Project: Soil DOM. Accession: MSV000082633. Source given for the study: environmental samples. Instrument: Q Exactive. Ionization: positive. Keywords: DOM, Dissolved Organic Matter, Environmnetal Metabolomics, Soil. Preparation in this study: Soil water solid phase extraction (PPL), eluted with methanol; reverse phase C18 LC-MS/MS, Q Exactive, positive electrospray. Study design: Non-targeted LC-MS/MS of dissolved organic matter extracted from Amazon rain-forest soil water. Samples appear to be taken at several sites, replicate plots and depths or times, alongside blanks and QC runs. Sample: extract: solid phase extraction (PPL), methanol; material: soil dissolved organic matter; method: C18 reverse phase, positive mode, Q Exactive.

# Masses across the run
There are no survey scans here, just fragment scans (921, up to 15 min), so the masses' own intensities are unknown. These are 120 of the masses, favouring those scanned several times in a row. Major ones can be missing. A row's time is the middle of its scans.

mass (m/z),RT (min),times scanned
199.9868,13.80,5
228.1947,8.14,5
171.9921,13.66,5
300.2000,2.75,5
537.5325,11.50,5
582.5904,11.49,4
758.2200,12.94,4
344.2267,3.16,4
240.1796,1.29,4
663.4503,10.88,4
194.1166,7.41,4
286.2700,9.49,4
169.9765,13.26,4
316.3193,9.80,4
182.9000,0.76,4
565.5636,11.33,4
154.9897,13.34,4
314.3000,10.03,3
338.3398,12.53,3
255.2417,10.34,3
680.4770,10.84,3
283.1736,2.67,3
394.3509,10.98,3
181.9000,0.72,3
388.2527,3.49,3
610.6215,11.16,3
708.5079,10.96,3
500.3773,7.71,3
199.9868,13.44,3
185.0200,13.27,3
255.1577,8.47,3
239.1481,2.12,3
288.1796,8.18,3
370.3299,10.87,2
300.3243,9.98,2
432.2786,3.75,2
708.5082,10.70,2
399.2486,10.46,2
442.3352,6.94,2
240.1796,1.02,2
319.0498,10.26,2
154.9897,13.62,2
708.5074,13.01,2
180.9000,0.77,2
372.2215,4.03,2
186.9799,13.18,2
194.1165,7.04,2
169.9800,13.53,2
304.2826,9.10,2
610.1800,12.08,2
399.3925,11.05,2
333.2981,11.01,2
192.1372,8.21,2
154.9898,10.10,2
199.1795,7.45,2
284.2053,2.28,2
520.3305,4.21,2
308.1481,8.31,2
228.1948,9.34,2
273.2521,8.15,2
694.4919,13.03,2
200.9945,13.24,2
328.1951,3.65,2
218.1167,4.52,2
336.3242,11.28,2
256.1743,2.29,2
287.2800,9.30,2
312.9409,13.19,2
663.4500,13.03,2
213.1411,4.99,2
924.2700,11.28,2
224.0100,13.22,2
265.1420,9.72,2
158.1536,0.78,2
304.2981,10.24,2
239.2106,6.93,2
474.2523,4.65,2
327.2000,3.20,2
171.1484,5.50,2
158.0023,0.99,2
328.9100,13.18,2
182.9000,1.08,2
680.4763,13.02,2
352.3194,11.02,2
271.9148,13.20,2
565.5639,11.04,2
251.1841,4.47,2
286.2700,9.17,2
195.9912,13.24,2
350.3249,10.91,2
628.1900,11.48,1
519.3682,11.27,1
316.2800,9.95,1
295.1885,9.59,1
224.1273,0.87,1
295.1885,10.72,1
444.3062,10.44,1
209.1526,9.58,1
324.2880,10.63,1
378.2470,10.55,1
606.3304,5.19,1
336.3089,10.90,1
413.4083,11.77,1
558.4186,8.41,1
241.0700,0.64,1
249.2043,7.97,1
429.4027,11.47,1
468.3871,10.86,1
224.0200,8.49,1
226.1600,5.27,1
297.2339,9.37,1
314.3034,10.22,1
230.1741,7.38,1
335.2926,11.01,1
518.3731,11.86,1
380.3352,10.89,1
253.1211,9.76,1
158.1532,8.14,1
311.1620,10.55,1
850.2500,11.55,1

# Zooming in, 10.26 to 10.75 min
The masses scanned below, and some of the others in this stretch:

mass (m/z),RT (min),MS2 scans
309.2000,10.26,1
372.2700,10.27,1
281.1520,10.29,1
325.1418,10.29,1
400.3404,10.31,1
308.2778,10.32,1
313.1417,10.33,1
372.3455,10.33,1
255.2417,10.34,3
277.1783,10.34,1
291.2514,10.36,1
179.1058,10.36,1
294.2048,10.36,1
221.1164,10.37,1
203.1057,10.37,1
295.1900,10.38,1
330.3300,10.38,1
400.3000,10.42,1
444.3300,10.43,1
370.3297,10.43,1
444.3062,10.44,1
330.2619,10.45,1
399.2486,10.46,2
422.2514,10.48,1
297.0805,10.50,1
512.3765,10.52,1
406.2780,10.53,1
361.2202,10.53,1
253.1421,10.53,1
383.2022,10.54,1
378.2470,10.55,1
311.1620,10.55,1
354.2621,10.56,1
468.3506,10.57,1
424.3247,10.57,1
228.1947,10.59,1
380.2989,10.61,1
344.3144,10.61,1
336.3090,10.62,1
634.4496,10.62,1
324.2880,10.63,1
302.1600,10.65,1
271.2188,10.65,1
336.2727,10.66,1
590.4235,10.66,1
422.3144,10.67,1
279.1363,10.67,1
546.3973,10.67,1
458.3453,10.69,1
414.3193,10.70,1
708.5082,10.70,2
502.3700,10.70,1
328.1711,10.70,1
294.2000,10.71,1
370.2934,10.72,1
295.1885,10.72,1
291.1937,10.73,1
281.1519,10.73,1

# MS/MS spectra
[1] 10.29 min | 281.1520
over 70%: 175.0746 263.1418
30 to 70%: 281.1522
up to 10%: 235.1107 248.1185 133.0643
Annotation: Likely formula C19H20O2 ([M+H]+, ion C19H21O2+). Confidence 0.84.
Peaks: m/z 175.0746 C11H11O2+; m/z 235.1107 C17H15O+ (loss of C2H6O); m/z 263.1418 C19H19O+ (loss of H2O); m/z 281.1522 C19H21O2+ (precursor)

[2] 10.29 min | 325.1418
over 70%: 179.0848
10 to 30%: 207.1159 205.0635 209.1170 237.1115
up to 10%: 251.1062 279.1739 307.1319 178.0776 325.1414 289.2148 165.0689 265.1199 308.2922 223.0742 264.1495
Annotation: Ion formula C20H21O4+; adduct and structure open. Confidence 1.00.
Peaks: m/z 179.0848 C14H11+; m/z 205.0635 C15H9O+; m/z 207.1159 C16H15+; m/z 209.1170 C12H17O3+; m/z 237.1115 C13H17O4+ (loss of C7H4); m/z 251.1062 C17H15O2+ (loss of C3H6O2); m/z 325.1414 C20H21O4+ (precursor)

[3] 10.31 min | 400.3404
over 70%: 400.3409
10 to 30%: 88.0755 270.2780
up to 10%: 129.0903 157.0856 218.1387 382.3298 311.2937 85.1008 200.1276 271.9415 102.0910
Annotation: Ion formula C23H46NO4+; adduct and structure open. Confidence 0.99.
Peaks: m/z 85.1008 C6H13+; m/z 88.0755 C4H10NO+; m/z 129.0903 C7H13O2+; m/z 157.0856 C8H13O3+; m/z 200.1276 C10H18NO3+; m/z 218.1387 C10H20NO4+; m/z 270.2780 C17H36NO+; m/z 311.2937 C20H39O2+ (loss of C3H7NO2); m/z 382.3298 C23H44NO3+ (loss of H2O); m/z 400.3409 C23H46NO4+ (precursor)

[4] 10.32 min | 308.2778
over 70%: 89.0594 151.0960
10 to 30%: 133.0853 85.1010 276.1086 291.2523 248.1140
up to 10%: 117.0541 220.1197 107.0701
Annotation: Tentatively 2-[2-(2-decoxyethoxy)ethoxy]ethanol, CCCCCCCCCCOCCOCCOCCO or a related isomer (C16H34O4, [M+NH4]+). Confidence 0.56. Likely class: Organooxygen compounds.
Peaks: m/z 85.1010 C6H13+; m/z 151.0960 C6H15O4+; m/z 291.2523 C16H35O4+ (loss of NH3)

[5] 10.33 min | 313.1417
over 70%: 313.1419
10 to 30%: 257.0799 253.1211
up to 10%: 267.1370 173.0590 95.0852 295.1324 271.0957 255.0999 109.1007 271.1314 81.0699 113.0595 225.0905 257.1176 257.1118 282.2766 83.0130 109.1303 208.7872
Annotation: Ion formula C19H21O4+; adduct and structure open. Confidence 1.00.
Peaks: m/z 81.0699 C6H9+; m/z 95.0852 C7H11+; m/z 109.1007 C8H13+; m/z 113.0595 C6H9O2+; m/z 173.0590 C11H9O2+; m/z 253.1211 C17H17O2+ (loss of C2H4O2); m/z 255.0999 C16H15O3+ (loss of C3H6O); m/z 257.0799 C15H13O4+ (loss of C4H8); m/z 267.1370 C18H19O2+ (loss of CH2O2); m/z 271.0957 C16H15O4+ (loss of C3H6); m/z 271.1314 C17H19O3+ (loss of C2H2O); m/z 295.1324 C19H19O3+ (loss of H2O); m/z 313.1419 C19H21O4+ (precursor)

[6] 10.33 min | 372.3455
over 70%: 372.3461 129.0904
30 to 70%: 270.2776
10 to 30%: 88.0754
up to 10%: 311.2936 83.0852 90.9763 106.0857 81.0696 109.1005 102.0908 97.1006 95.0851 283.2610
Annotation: Ion formula probably C22H46NO3+. Confidence 0.67.
Peaks: m/z 88.0754 C4H10NO+; m/z 129.0904 C7H13O2+; m/z 270.2776 C17H36NO+; m/z 311.2936 C20H39O2+ (loss of C2H7NO); m/z 372.3461 C22H46NO3+ (precursor)

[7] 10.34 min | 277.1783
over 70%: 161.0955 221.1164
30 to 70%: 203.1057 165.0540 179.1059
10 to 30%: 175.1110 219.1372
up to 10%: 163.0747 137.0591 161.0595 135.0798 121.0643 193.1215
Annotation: Ion formula C17H25O3+; adduct and structure open. Confidence 1.00.
Peaks: m/z 137.0591 C8H9O2+; m/z 161.0595 C10H9O2+; m/z 161.0955 C11H13O+; m/z 163.0747 C10H11O2+; m/z 165.0540 C9H9O3+; m/z 175.1110 C12H15O+; m/z 179.1059 C11H15O2+ (loss of C6H10O); m/z 203.1057 C13H15O2+ (loss of C4H10O); m/z 219.1372 C14H19O2+ (loss of C3H6O); m/z 221.1164 C13H17O3+ (loss of C4H8)

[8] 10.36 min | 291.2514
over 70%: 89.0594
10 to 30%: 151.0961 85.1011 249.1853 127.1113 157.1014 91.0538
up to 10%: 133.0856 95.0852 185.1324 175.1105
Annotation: Comes out with scan 4, and together they fit one molecule, C16H34O4, as [M+NH4]+ there and [M+H]+ here. That would make the ion C16H35O4+.
Peaks: m/z 85.1011 C6H13+; m/z 91.0538 C7H7+; m/z 95.0852 C7H11+; m/z 127.1113 C8H15O+; m/z 151.0961 C6H15O4+
Candidates for C16H34O4 [M+H]+, with the chance of each: 2-[2-(2-decoxyethoxy)ethoxy]ethanol, CCCCCCCCCCOCCOCCOCCO: 23%; 2-[2-[2-(8-methylnonoxy)ethoxy]ethoxy]ethanol, CC(C)CCCCCCCOCCOCCOCCO: 8%; something else: 69%

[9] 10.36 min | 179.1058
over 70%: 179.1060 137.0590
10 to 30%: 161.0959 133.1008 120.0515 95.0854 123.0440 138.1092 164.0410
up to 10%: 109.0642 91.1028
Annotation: Ion formula C11H15O2+; adduct and structure open. Confidence 1.00.
Peaks: m/z 95.0854 C7H11+ (loss of C4H4O2); m/z 109.0642 C7H9O+ (loss of C4H6O); m/z 123.0440 C7H7O2+ (loss of C4H8); m/z 133.1008 C10H13+ (loss of CH2O2); m/z 137.0590 C8H9O2+ (loss of C3H6); m/z 161.0959 C11H13O+ (loss of H2O); m/z 179.1060 C11H15O2+ (precursor)

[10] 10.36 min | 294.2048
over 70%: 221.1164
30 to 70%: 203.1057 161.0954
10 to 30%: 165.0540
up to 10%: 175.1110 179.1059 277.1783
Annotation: Ion formula C17H28NO3+; adduct and structure open. Confidence 1.00. Likely class: Benzene and substituted derivatives.
Peaks: m/z 161.0954 C11H13O+; m/z 165.0540 C9H9O3+; m/z 175.1110 C12H15O+; m/z 179.1059 C11H15O2+; m/z 221.1164 C13H17O3+ (loss of C4H11N)

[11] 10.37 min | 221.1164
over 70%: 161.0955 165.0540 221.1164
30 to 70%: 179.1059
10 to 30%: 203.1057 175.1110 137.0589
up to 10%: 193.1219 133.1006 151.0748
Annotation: Ion formula C13H17O3+; adduct and structure open. Confidence 1.00.
Peaks: m/z 137.0589 C8H9O2+ (loss of C5H8O); m/z 161.0955 C11H13O+ (loss of C2H4O2); m/z 165.0540 C9H9O3+ (loss of C4H8); m/z 175.1110 C12H15O+ (loss of CH2O2); m/z 179.1059 C11H15O2+ (loss of C2H2O); m/z 193.1219 C12H17O2+ (loss of CO); m/z 203.1057 C13H15O2+ (loss of H2O); m/z 221.1164 C13H17O3+ (precursor)

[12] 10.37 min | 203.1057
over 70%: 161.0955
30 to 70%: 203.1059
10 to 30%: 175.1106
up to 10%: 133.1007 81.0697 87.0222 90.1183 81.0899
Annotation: Ion formula C13H15O2+; adduct and structure open. Confidence 1.00.
Peaks: m/z 133.1007 C10H13+ (loss of C3H2O2); m/z 161.0955 C11H13O+ (loss of C2H2O); m/z 175.1106 C12H15O+ (loss of CO); m/z 203.1059 C13H15O2+ (precursor)

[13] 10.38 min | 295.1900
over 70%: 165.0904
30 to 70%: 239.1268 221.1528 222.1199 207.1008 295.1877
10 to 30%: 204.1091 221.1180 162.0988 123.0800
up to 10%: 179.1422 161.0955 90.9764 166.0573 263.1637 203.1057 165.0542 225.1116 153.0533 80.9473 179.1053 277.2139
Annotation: Likely formula C17H26O4 ([M+H]+, ion C17H27O4+). Confidence 0.93.
Peaks: m/z 123.0800 C8H11O+; m/z 161.0955 C11H13O+; m/z 165.0542 C9H9O3+; m/z 165.0904 C10H13O2+; m/z 179.1422 C12H19O+; m/z 207.1008 C12H15O3+ (loss of C5H12O); m/z 221.1528 C14H21O2+ (loss of C3H6O2); m/z 225.1116 C12H17O4+ (loss of C5H10); m/z 239.1268 C13H19O4+ (loss of C4H8); m/z 263.1637 C16H23O3+ (loss of CH4O); m/z 295.1877 C17H27O4+ (precursor)

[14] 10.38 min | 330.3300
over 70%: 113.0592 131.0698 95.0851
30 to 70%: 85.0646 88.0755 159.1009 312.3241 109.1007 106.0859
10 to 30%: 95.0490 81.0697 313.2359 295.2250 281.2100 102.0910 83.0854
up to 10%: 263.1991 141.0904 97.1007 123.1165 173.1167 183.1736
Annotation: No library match. No formula scored well. Small ions: 123.1165 C9H15+, 113.0592 C6H9O2+, 109.1007 C8H13+, 106.0859 C4H12NO2+, 102.0910 C5H12NO+, 97.1007 C7H13+, 95.0851 C7H11+, 95.0490 C6H7O+, 88.0755 C4H10NO+, 85.0646 C5H9O+, 83.0854 C6H11+, 81.0697 C6H9+.

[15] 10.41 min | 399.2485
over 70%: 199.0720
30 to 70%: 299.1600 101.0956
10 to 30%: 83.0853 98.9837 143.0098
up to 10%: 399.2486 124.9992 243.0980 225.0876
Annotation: C18H39O7P, seen as [M+H]+. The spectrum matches Tri(butoxyethyl)phosphate, CCCCOCCOP(=O)(OCCOCCCC)OCCOCCCC (MSI level 2). Belongs to Organic phosphoric acids and derivatives.
Peaks: m/z 83.0853 C6H11+; m/z 98.9837 H4O4P+; m/z 101.0956 C6H13O+ (*CCOCCCC); m/z 124.9992 C2H6O4P+; m/z 143.0098 C2H8O5P+; m/z 199.0720 C6H16O5P+; m/z 225.0876 C8H18O5P+; m/z 243.0980 C8H20O6P+; m/z 299.1600 C12H28O6P+ (*OP(=O)(OCCOCCCC)OCCOCCCC); m/z 399.2486 C18H40O7P+ (precursor)

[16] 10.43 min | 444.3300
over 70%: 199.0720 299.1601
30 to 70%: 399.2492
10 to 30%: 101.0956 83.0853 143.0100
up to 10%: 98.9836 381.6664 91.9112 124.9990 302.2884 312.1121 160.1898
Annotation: Likely formula C24H42O6 ([M+NH4]+, ion C24H46NO6+). Some main peaks are unassigned, so the spectrum may be mixed.

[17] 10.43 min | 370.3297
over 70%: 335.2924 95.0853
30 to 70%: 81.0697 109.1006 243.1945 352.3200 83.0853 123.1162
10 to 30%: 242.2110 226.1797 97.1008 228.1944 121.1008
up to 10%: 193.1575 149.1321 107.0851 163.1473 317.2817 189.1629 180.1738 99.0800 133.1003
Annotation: Likely formula C22H43NO3 ([M+H]+, ion C22H44NO3+). Confidence 0.75.
Peaks: m/z 81.0697 C6H9+; m/z 83.0853 C6H11+; m/z 95.0853 C7H11+; m/z 97.1008 C7H13+; m/z 99.0800 C6H11O+; m/z 107.0851 C8H11+; m/z 109.1006 C8H13+; m/z 121.1008 C9H13+; m/z 123.1162 C9H15+; m/z 133.1003 C10H13+; m/z 149.1321 C11H17+; m/z 163.1473 C12H19+; m/z 180.1738 C12H22N+; m/z 189.1629 C14H21+; m/z 193.1575 C13H21O+; m/z 226.1797 C13H24NO2+; m/z 228.1944 C13H26NO2+; m/z 242.2110 C14H28NO2+; m/z 243.1945 C14H27O3+; m/z 317.2817 C22H37O+ (loss of 2 H2O + NH3); m/z 335.2924 C22H39O2+ (loss of H2O + NH3); m/z 352.3200 C22H42NO2+ (loss of H2O)

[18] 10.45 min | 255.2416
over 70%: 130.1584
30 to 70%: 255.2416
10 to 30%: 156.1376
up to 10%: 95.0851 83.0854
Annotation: Likely formula C15H30N2O ([M+H]+, ion C15H31N2O+). Confidence 0.99. Likely class: Organic carbonic acids and derivatives.
Peaks: m/z 95.0851 C7H11+; m/z 130.1584 C8H20N+; m/z 156.1376 C9H18NO+ (loss of C6H13N); m/z 255.2416 C15H31N2O+ (precursor)
Candidates for C15H30N2O [M+H]+, with the chance of each: 1,1-dibutyl-3-cyclohexylurea, CCCCN(CCCC)C(=O)NC1CCCCC1: 25%; 3-cyclohexyl-1,1-bis(2-methylpropyl)urea, CC(C)CN(CC(C)C)C(=O)NC1CCCCC1: 17%; something else: 58%

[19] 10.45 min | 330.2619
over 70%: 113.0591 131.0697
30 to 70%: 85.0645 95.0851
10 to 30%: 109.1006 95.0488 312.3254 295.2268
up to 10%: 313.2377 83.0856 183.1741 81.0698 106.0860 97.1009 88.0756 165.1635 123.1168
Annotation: Ion formula C18H36NO4+; adduct and structure open. Confidence 1.00.
Peaks: m/z 81.0698 C6H9+; m/z 83.0856 C6H11+; m/z 85.0645 C5H9O+; m/z 95.0488 C6H7O+; m/z 95.0851 C7H11+; m/z 97.1009 C7H13+; m/z 109.1006 C8H13+; m/z 113.0591 C6H9O2+; m/z 131.0697 C6H11O3+; m/z 183.1741 C12H23O+

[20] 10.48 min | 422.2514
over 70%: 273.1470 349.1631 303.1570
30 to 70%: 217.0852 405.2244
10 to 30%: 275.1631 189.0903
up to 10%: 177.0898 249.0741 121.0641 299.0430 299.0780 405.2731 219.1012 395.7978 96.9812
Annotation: Likely formula C23H32O6 ([M+NH4]+, ion C23H36NO6+). Confidence 0.88.
Peaks: m/z 121.0641 C8H9O+; m/z 177.0898 C11H13O2+; m/z 189.0903 C12H13O2+; m/z 217.0852 C13H13O3+; m/z 219.1012 C13H15O3+; m/z 249.0741 C13H13O5+; m/z 273.1470 C17H21O3+; m/z 275.1631 C17H23O3+; m/z 303.1570 C18H23O4+; m/z 349.1631 C19H25O6+ (loss of C4H11N); m/z 405.2244 C23H33O6+ (loss of NH3)

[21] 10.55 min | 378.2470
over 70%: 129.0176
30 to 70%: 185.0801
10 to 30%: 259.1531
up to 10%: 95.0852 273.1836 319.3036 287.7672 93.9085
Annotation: Likely Tributyl citrate, CCCCOC(=O)CC(O)(CC(=O)OCCCC)C(=O)OCCCC (C18H32O7, [M+NH4]+). Confidence 0.76.
Peaks: m/z 95.0852 C7H11+; m/z 129.0176 C5H5O4+; m/z 185.0801 C9H13O4+; m/z 259.1531 C13H23O5+
Candidates for C18H32O7 [M+NH4]+, with the chance of each: Tributyl citrate, CCCCOC(=O)CC(O)(CC(=O)OCCCC)C(=O)OCCCC: 76%; tris(2-methylpropyl) 2-hydroxypropane-1,2,3-tricarboxylate, CC(C)COC(=O)CC(O)(CC(=O)OCC(C)C)C(=O)OCC(C)C: 4%; something else: 20%

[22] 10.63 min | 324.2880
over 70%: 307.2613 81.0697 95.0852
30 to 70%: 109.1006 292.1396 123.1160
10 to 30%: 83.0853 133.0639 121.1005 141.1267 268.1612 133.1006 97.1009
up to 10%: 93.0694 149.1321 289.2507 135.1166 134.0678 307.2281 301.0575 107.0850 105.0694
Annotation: Likely formula C20H34O2 ([M+NH4]+, ion C20H38NO2+). Confidence 0.81.
Peaks: m/z 81.0697 C6H9+; m/z 83.0853 C6H11+; m/z 93.0694 C7H9+; m/z 95.0852 C7H11+; m/z 97.1009 C7H13+; m/z 105.0694 C8H9+; m/z 107.0850 C8H11+; m/z 109.1006 C8H13+; m/z 121.1005 C9H13+; m/z 123.1160 C9H15+; m/z 133.0639 C9H9O+; m/z 133.1006 C10H13+; m/z 135.1166 C10H15+; m/z 141.1267 C9H17O+; m/z 149.1321 C11H17+; m/z 289.2507 C20H33O+ (loss of H2O + NH3); m/z 307.2613 C20H35O2+ (loss of NH3)

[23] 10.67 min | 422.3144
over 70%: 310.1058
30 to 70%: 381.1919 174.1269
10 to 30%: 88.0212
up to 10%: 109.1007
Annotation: Ion formula probably C27H40N3O+. Another ion of the same compound would help confirm this. Some main peaks are unassigned, so the spectrum may be mixed.

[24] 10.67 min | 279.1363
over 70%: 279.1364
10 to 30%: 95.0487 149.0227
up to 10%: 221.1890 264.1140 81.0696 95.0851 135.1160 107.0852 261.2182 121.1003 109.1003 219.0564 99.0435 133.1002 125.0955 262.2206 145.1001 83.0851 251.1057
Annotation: Ion formula probably C19H19O2+. The call may need more than this one scan. Confidence 0.54.
Peaks: m/z 81.0696 C6H9+; m/z 95.0487 C6H7O+; m/z 95.0851 C7H11+; m/z 107.0852 C8H11+; m/z 109.1003 C8H13+; m/z 121.1003 C9H13+; m/z 264.1140 C18H16O2+•; m/z 279.1364 C19H19O2+ (precursor)

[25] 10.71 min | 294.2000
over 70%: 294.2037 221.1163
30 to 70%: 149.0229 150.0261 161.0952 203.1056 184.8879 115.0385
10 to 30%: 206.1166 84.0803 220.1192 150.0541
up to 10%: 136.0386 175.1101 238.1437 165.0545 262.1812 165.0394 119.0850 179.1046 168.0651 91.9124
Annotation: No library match. No formula scored well. Small ions: 119.0850 C9H11+, 84.0803 C5H10N+. Commonly read as 84.0803 (lysine or pipecolate immonium), though other structures fit.

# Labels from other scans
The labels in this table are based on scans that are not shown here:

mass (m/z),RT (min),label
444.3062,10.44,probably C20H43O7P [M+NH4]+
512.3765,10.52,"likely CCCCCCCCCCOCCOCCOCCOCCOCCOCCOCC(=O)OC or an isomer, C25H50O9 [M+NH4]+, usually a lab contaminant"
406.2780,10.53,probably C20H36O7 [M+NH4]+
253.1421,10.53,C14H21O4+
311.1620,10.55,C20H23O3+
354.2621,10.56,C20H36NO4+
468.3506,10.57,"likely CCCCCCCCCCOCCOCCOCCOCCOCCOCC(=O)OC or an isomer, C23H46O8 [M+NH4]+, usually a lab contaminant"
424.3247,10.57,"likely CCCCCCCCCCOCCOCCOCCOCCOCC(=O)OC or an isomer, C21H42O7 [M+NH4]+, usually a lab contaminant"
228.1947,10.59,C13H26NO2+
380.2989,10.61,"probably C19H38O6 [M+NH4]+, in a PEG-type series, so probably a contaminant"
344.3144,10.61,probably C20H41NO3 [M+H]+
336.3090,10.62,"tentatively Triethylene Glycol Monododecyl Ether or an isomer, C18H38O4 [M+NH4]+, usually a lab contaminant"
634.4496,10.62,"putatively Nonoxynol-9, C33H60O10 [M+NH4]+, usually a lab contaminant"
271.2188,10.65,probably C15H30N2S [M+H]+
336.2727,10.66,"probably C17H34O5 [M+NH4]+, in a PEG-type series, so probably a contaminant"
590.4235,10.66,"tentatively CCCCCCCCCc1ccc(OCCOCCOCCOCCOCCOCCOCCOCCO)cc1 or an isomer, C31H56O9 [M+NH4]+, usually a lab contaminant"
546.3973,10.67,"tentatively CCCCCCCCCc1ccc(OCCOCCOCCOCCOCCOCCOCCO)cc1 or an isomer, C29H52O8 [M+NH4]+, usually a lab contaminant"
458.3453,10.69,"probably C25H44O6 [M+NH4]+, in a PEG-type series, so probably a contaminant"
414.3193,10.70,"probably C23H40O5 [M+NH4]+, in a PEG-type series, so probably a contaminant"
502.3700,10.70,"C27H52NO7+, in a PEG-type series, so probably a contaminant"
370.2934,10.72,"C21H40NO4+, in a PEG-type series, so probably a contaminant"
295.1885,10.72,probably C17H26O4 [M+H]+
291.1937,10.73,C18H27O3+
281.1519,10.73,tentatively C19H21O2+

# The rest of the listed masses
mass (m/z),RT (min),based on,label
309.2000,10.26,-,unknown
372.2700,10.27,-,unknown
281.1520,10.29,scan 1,probably C19H20O2 [M+H]+
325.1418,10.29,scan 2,C20H21O4+
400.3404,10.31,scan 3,C23H46NO4+
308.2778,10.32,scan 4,"tentatively 2-[2-(2-decoxyethoxy)ethoxy]ethanol or an isomer, C16H34O4 [M+NH4]+, usually a lab contaminant"
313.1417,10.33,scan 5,C19H21O4+
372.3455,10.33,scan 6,tentatively C22H46NO3+
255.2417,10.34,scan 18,probably C15H30N2O [M+H]+
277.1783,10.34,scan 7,C17H25O3+
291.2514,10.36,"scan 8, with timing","probably [M+H]+ of the molecule that gives 308.2778 (tentatively 2-[2-(2-decoxyethoxy)ethoxy]ethanol or an isomer), usually a lab contaminant"
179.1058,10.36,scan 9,C11H15O2+
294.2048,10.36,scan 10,C17H28NO3+
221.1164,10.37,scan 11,C13H17O3+
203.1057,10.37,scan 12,C13H15O2+
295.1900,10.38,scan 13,probably C17H26O4 [M+H]+
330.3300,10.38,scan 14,unknown
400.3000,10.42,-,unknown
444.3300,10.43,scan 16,probably C24H42O6 [M+NH4]+ (the spectrum may be mixed)
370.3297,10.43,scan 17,probably C22H43NO3 [M+H]+
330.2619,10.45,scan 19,C18H36NO4+
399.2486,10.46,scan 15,"putatively Tri(butoxyethyl)phosphate, C18H39O7P [M+H]+, usually a lab contaminant"
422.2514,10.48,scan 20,probably C23H32O6 [M+NH4]+
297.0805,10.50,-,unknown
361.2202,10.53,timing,"probably [M+H]+ of the molecule that gives 378.2470 (likely Tributyl citrate), usually a lab contaminant"
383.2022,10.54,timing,"probably [M+Na]+ of the molecule that gives 378.2470 (likely Tributyl citrate), usually a lab contaminant"
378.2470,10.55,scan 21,"likely Tributyl citrate, C18H32O7 [M+NH4]+, usually a lab contaminant"
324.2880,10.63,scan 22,probably C20H34O2 [M+NH4]+
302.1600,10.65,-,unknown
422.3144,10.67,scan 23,tentatively C27H40N3O+ (the spectrum may be mixed)
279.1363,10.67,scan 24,tentatively C19H19O2+
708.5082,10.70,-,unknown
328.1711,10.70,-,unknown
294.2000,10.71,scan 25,unknown

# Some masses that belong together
- At 10.32 min, 2 masses probably come from one molecule, tentatively 2-[2-(2-decoxyethoxy)ethoxy]ethanol or an isomer (C16H34O4), usually a lab contaminant: 308.2778 [M+NH4]+ and 291.2514 [M+H]+.
- At 10.55 min, 3 masses probably come from one molecule, likely Tributyl citrate (C18H32O7), usually a lab contaminant: 378.2470 [M+NH4]+, 361.2202 [M+H]+ and 383.2022 [M+Na]+.